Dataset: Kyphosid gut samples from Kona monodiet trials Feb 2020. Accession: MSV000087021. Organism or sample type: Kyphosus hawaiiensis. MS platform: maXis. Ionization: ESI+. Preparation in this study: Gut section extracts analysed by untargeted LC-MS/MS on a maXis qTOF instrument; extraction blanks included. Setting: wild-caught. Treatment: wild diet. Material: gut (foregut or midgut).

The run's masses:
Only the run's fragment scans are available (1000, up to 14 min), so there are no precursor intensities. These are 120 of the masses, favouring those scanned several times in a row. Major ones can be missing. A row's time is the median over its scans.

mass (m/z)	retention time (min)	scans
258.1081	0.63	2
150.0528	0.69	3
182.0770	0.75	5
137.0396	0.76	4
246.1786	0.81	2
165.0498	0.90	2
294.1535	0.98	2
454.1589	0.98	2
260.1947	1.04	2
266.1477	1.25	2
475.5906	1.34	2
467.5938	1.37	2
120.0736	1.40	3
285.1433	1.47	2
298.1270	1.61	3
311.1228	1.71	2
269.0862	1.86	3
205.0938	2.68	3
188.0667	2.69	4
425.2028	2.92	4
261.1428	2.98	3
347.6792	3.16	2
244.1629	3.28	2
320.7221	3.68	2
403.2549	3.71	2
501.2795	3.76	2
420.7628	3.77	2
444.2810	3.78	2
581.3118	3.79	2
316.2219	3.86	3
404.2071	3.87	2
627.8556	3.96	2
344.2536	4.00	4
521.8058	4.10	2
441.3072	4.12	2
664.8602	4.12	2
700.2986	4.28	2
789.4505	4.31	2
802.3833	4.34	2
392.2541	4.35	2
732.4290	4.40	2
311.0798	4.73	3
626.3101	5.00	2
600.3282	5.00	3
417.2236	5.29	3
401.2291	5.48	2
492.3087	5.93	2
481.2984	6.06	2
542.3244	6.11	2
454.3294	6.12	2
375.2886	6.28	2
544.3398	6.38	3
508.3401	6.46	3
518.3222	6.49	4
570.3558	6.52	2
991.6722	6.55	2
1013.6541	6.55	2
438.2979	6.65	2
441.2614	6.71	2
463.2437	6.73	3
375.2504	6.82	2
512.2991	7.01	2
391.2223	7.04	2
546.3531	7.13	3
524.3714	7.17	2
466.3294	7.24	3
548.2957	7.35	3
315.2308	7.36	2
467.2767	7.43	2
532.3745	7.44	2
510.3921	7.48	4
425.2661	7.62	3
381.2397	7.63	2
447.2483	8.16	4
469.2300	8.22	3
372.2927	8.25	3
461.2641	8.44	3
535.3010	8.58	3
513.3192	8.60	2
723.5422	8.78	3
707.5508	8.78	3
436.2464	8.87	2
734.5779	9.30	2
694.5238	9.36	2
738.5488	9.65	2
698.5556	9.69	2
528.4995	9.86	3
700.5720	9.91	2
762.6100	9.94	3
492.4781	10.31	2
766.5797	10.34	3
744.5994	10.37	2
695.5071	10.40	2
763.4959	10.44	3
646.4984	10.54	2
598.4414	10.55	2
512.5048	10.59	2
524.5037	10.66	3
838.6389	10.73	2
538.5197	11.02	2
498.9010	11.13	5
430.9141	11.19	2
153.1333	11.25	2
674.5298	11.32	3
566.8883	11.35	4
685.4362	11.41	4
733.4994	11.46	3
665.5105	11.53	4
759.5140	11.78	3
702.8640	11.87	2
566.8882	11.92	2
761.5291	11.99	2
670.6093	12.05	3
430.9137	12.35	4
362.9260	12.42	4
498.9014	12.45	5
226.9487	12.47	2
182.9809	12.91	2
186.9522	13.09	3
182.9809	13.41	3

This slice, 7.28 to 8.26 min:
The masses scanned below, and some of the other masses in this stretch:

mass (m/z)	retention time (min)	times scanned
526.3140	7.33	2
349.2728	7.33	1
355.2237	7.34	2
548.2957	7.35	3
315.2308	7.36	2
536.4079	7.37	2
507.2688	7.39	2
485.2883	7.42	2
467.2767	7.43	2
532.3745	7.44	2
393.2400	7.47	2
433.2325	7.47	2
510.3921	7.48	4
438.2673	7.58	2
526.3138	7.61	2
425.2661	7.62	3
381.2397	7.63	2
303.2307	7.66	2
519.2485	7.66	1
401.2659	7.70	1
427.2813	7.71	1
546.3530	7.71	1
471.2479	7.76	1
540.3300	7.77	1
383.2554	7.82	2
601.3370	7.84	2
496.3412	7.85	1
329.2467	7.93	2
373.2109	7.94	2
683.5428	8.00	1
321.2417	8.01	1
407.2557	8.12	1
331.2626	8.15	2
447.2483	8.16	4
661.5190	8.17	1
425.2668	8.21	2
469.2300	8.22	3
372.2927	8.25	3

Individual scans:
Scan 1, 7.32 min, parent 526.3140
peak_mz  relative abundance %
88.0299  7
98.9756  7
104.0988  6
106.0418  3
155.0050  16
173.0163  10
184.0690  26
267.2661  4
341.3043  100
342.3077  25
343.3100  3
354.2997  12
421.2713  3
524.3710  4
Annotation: Tentatively the lipid LPS 18:0 (C24H48NO9P, [M+H]+).
Annotated peaks: 341.3043 C21H41O3+; 354.2997 C21H40NO3+

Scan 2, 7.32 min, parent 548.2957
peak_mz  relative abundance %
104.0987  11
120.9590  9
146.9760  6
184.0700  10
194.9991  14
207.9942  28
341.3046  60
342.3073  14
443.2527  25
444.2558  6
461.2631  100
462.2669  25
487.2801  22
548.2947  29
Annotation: Appears at about the same time as scan 1, and the two masses fit one molecule, C24H48NO9P, as [M+H]+ there and [M+Na]+ here. Tentatively the lipid LPS 18:0 (C24H48NO9P, [M+Na]+).
Annotated peaks: 341.3046 C21H41O3+; 443.2527 C21H41NaO6P+; 461.2631 C21H43NaO7P+ (loss of C3H5NO2); 487.2801 C23H45NaO7P+ (loss of CH3NO2); 548.2947 C24H48NNaO9P+ precursor

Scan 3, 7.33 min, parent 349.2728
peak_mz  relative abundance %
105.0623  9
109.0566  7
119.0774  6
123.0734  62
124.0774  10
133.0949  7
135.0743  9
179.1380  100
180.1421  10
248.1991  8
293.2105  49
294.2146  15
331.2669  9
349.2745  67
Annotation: Ion formula C22H37O3+; adduct and structure open. This scan alone may not settle the call. Much of the strong signal is not assigned to this ion.

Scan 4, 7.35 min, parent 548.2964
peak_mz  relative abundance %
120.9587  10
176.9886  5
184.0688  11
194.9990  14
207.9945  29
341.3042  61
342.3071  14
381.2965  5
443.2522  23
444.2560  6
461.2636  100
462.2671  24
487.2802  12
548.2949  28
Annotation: Comes out with scan 1, and together they fit one molecule, C24H48NO9P, as [M+H]+ there and [M+Na]+ here. Tentatively the lipid LPS 18:0 (C24H48NO9P, [M+Na]+).
Annotated peaks: 341.3042 C21H41O3+; 381.2965 C21H42NaO4+; 443.2522 C21H41NaO6P+; 461.2636 C21H43NaO7P+ (loss of C3H5NO2); 487.2802 C23H45NaO7P+ (loss of CH3NO2); 548.2949 C24H48NNaO9P+ precursor

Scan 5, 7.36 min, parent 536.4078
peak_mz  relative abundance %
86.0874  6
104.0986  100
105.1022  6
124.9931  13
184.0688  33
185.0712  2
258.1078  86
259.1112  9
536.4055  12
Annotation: Ion formula probably C28H59NO6P+. This scan alone may not settle the call. Much of the strong signal is not assigned to this ion.

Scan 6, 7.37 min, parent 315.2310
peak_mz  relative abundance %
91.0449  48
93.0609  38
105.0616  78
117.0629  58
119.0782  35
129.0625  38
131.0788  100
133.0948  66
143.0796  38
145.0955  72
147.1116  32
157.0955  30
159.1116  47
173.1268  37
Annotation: Ion formula probably C21H31O2+. This scan alone may not settle the call. Much of the strong signal is not assigned to this ion.

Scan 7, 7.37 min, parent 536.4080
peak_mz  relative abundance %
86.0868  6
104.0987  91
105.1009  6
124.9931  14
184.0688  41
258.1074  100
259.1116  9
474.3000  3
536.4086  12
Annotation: Ion formula probably C28H59NO6P+. This scan alone may not settle the call. Much of the strong signal is not assigned to this ion.

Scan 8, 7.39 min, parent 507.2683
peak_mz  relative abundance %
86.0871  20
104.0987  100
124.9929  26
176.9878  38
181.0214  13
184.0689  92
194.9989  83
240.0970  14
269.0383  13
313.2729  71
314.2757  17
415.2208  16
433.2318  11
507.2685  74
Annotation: Ion formula probably C22H45NaO9P+. This scan alone may not settle the call.

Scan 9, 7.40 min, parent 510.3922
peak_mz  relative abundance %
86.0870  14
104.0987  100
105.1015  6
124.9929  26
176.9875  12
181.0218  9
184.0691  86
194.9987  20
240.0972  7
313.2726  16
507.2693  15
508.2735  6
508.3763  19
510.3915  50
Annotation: Ion formula C26H57NO6P+; adduct and structure open. Much of the strong signal is not assigned to this ion.

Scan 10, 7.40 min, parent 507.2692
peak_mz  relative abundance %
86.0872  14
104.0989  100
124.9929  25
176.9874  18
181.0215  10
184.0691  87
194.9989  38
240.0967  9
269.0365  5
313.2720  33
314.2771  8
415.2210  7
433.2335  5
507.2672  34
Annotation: Ion formula probably C22H45NaO9P+. This scan alone may not settle the call.

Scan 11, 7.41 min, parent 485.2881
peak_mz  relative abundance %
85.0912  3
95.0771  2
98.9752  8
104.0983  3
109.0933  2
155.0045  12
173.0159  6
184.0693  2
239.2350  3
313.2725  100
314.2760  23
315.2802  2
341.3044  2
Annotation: Tentatively the lipid LPG 16:0 (C22H45O9P, [M+H]+). This scan alone may not settle the call.
Annotated peaks: 313.2725 C19H37O3+

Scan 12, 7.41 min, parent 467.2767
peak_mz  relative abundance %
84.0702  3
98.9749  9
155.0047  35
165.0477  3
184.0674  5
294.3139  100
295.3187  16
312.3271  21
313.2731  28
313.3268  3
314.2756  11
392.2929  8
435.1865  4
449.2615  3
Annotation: Ion formula probably C22H44O8P+. This scan alone may not settle the call.

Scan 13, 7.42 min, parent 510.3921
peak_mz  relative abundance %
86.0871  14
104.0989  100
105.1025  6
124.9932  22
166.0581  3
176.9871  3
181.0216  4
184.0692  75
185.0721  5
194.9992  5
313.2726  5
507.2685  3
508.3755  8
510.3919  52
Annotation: Ion formula C26H57NO6P+; adduct and structure open. Much of the strong signal is not assigned to this ion.

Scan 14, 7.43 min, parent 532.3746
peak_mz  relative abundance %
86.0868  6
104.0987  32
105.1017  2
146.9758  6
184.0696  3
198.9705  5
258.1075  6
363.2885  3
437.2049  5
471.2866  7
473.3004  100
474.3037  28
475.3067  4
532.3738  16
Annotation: Likely formula C26H56NO6P ([M+Na]+, ion C26H56NNaO6P+). Class: Glycerophospholipids. This scan alone may not settle the call.
Annotated peaks: 473.3004 C23H47NaO6P+ (loss of C3H9N); 532.3738 C26H56NNaO6P+ precursor

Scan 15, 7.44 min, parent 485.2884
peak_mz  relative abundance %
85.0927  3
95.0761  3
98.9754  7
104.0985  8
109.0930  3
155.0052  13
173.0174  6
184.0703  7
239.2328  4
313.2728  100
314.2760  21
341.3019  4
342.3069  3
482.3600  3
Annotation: Tentatively the lipid LPG 16:0 (C22H45O9P, [M+H]+). This scan alone may not settle the call.
Annotated peaks: 313.2728 C19H37O3+

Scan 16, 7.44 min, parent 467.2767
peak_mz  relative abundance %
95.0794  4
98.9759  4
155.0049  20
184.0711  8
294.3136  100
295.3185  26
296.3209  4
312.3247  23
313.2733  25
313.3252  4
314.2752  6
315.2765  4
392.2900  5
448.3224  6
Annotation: Ion formula probably C22H44O8P+. This ion alone may not settle the call.

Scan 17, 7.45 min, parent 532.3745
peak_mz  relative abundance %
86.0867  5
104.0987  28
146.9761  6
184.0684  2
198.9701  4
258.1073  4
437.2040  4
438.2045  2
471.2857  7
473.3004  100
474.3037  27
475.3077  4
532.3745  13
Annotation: Likely formula C26H56NO6P ([M+Na]+, ion C26H56NNaO6P+). This scan alone may not settle the call.
Annotated peaks: 473.3004 C23H47NaO6P+ (loss of C3H9N); 532.3745 C26H56NNaO6P+ precursor

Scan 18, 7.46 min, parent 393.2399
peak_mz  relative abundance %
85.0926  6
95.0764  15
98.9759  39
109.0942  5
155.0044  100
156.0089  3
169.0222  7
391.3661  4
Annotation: Ion formula C19H38O6P+; adduct and structure open. This scan alone may not settle the call.

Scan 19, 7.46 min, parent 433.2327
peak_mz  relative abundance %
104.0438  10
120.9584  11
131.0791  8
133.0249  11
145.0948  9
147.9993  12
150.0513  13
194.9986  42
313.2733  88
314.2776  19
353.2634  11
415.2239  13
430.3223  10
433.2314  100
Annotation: Ion formula C19H39NaO7P+; adduct and structure open.

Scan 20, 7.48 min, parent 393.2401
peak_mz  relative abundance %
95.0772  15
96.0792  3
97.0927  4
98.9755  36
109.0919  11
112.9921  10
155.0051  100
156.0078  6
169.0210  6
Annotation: Ion formula C19H38O6P+; adduct and structure open. This scan alone may not settle the call.

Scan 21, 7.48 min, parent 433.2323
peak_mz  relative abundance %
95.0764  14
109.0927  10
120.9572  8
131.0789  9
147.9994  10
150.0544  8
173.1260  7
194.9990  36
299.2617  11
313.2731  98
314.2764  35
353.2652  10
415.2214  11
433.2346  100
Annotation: Ion formula C19H39NaO7P+; adduct and structure open.

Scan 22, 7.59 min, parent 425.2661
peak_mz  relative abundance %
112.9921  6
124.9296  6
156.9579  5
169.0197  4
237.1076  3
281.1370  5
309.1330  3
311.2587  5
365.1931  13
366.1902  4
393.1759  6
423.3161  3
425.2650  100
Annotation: Ion formula probably C25H38NaO4+. This ion alone may not settle the call.

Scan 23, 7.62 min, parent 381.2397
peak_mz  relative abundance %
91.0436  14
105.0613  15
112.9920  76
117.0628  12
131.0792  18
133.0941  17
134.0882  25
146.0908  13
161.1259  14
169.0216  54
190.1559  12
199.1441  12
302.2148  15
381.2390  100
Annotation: Not annotated.

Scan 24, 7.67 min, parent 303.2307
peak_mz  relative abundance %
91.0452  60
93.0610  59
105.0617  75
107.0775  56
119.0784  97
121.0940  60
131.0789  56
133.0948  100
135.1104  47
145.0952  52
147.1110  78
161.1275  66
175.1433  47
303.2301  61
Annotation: Not annotated.

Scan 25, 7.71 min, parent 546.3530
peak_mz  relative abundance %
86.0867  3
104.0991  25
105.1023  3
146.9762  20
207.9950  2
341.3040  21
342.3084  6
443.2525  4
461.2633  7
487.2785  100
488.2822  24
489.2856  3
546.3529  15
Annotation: Tentatively the lipid LPC 18:0 (C26H54NO7P, [M+Na]+).
Annotated peaks: 341.3040 C21H41O3+; 443.2525 C21H41NaO6P+; 461.2633 C21H43NaO7P+ (loss of C5H11N); 487.2785 C23H45NaO7P+ (loss of C3H9N); 546.3529 C26H54NNaO7P+ precursor

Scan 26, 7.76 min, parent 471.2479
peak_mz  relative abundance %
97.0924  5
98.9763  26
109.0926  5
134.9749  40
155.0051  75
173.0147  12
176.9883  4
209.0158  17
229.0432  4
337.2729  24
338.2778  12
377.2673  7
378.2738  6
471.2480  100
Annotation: Likely formula C22H41O7P ([M+Na]+, ion C22H41NaO7P+). This scan alone may not settle the call.
Structure candidates for C22H41O7P [M+Na]+, most likely first: CCCCCC=CCC=CCCCCCCCC(=O)OCC(O)COP(=O)(O)OC (0.43); CCCCCC=CCC=CCCCCCCCC(=O)OC(CO)COP(=O)(O)OC (in silico) (0.03); other (0.54)
Annotated peaks: 377.2673 C21H38NaO4+ (loss of CH3O3P); 471.2480 C22H41NaO7P+ precursor

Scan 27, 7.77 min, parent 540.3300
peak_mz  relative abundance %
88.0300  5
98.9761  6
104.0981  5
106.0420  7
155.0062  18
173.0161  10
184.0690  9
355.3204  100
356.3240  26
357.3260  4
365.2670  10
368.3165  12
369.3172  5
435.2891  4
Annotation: Probably LPS 19:0, C25H50NO9P, as [M+H]+.
Annotated peaks: 355.3204 C22H43O3+; 365.2670 C22H37O4+; 368.3165 C22H42NO3+

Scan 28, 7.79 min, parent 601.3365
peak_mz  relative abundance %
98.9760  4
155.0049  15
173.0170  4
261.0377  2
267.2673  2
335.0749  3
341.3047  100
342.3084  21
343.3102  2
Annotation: Probably LPI 18:0, C27H53O12P, as [M+H]+.
Annotated peaks: 341.3047 C21H41O3+

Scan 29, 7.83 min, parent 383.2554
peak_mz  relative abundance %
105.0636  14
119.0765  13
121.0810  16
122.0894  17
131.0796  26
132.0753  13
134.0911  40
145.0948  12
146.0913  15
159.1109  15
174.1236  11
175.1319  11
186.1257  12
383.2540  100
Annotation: Ion formula probably C18H40O6P+. This scan alone may not settle the call. Much of the strong signal is not assigned to this ion.

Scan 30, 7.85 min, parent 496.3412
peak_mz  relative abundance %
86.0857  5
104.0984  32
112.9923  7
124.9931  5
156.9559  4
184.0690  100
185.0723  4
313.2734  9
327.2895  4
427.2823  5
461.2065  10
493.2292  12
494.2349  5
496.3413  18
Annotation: Ion formula C24H51NO7P+; adduct and structure open.

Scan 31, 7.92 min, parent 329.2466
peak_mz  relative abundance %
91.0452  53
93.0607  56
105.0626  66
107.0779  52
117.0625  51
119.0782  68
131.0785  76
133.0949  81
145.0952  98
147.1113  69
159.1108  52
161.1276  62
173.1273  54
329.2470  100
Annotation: Ion formula probably C22H33O2+. This scan alone may not settle the call. Much of the strong signal is not assigned to this ion.

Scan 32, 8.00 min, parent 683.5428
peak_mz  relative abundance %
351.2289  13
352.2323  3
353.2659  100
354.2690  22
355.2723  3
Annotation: Ion formula C38H76NaO8+; adduct and structure open.
Annotated peaks: 353.2659 C19H38NaO4+

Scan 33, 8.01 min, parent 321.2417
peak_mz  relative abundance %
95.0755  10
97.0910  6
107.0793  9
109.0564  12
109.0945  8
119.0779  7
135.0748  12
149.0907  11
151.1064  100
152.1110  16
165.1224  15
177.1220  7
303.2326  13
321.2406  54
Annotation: Ion formula probably C20H33O3+. This scan alone may not settle the call. Much of the strong signal is not assigned to this ion.

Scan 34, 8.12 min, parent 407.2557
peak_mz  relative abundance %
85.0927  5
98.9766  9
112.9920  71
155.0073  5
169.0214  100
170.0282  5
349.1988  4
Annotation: Ion formula probably C20H40O6P+. This ion alone may not settle the call.

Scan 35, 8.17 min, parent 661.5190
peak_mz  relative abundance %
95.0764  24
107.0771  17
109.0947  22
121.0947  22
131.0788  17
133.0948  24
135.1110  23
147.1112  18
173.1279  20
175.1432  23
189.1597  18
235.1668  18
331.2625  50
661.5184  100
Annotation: The ion at 331.2625 would be the monomer if this is a proton-bound dimer.

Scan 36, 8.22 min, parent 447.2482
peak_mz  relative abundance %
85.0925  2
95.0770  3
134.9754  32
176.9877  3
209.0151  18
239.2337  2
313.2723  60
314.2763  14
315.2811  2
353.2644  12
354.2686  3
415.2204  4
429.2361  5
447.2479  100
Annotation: Tentatively CCCCCCCCCCCCCCCC(=O)OCC(O)COP(=O)(O)OC or a related isomer (C20H41O7P, [M+Na]+).
Annotated peaks: 313.2723 C19H37O3+; 353.2644 C19H38NaO4+ (loss of CH3O3P); 415.2204 C19H37NaO6P+ (loss of CH4O); 429.2361 C20H39NaO6P+ (loss of H2O); 447.2479 C20H41NaO7P+ precursor

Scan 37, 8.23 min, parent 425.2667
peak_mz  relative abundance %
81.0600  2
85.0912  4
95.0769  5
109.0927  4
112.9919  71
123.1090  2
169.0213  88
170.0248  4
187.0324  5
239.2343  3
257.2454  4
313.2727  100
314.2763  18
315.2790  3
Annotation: Elutes with scan 36, and the two masses fit one molecule, C20H41O7P, as [M+Na]+ there and [M+H]+ here. Tentatively CCCCCCCCCCCCCCCC(=O)OCC(O)COP(=O)(O)OC or a related isomer (C20H41O7P, [M+H]+).

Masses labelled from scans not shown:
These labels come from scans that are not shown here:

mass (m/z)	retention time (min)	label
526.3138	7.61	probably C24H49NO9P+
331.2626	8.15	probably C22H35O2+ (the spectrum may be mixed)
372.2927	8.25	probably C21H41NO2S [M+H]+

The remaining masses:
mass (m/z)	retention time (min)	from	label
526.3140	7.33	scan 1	tentatively LPS 18:0, C24H48NO9P [M+H]+
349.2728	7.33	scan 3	probably C22H37O3+ (the spectrum may be mixed)
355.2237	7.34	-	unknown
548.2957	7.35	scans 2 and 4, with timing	probably [M+Na]+ of the molecule that gives 526.3140 (tentatively LPS 18:0)
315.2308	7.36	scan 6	tentatively C21H31O2+ (the spectrum may be mixed)
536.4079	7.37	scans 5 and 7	tentatively C28H59NO6P+ (the spectrum may be mixed)
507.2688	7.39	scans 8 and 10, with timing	probably [M+Na]+ of the molecule that gives 485.2883 (tentatively LPG 16:0)
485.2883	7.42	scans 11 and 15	tentatively LPG 16:0, C22H45O9P [M+H]+
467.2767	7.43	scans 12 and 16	tentatively C22H44O8P+
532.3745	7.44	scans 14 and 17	probably C26H56NO6P [M+Na]+
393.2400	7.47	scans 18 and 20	probably C19H38O6P+
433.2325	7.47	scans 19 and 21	probably C19H39NaO7P+
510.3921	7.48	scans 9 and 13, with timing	probably [M+H]+ of the molecule that gives 532.3745 (C26H56NO6P)
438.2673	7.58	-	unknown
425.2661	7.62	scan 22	tentatively C25H38NaO4+
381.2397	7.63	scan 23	unknown
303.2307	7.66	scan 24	unknown
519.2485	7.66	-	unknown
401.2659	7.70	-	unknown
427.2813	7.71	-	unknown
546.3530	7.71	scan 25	tentatively LPC 18:0, C26H54NO7P [M+Na]+
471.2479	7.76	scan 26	probably C22H41O7P [M+Na]+
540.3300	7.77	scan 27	likely LPS 19:0, C25H50NO9P [M+H]+
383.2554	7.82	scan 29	tentatively C18H40O6P+ (the spectrum may be mixed)
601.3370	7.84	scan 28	likely LPI 18:0, C27H53O12P [M+H]+
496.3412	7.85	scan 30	probably C24H51NO7P+
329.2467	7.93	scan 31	tentatively C22H33O2+ (the spectrum may be mixed)
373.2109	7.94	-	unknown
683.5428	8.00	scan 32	C38H76NaO8+
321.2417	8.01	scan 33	tentatively C20H33O3+ (the spectrum may be mixed)
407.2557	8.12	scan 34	tentatively C20H40O6P+
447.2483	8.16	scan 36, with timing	probably [M+Na]+ of the molecule that gives 425.2668 (tentatively CCCCCCCCCCCCCCCC(=O)OCC(O)COP(=O)(O)OC or an isomer)
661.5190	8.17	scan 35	unknown
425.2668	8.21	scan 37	tentatively CCCCCCCCCCCCCCCC(=O)OCC(O)COP(=O)(O)OC or an isomer, C20H41O7P [M+H]+
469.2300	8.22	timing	probably [M+2Na-H]+ of the molecule that gives 425.2668 (tentatively CCCCCCCCCCCCCCCC(=O)OCC(O)COP(=O)(O)OC or an isomer)

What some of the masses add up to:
- At 7.33 min, 2 masses probably come from one molecule, tentatively LPS 18:0 (C24H48NO9P): 526.3140 [M+H]+ and 548.2957 [M+Na]+.
- At 7.42 min, 2 masses probably come from one molecule, tentatively LPG 16:0 (C22H45O9P): 485.2883 [M+H]+ and 507.2688 [M+Na]+.
- At 7.44 min, 2 masses probably come from one molecule, C26H56NO6P: 532.3745 [M+Na]+ and 510.3921 [M+H]+.
- At 8.21 min, 3 masses probably come from one molecule, tentatively CCCCCCCCCCCCCCCC(=O)OCC(O)COP(=O)(O)OC or an isomer (C20H41O7P): 425.2668 [M+H]+, 447.2483 [M+Na]+ and 469.2300 [M+2Na-H]+.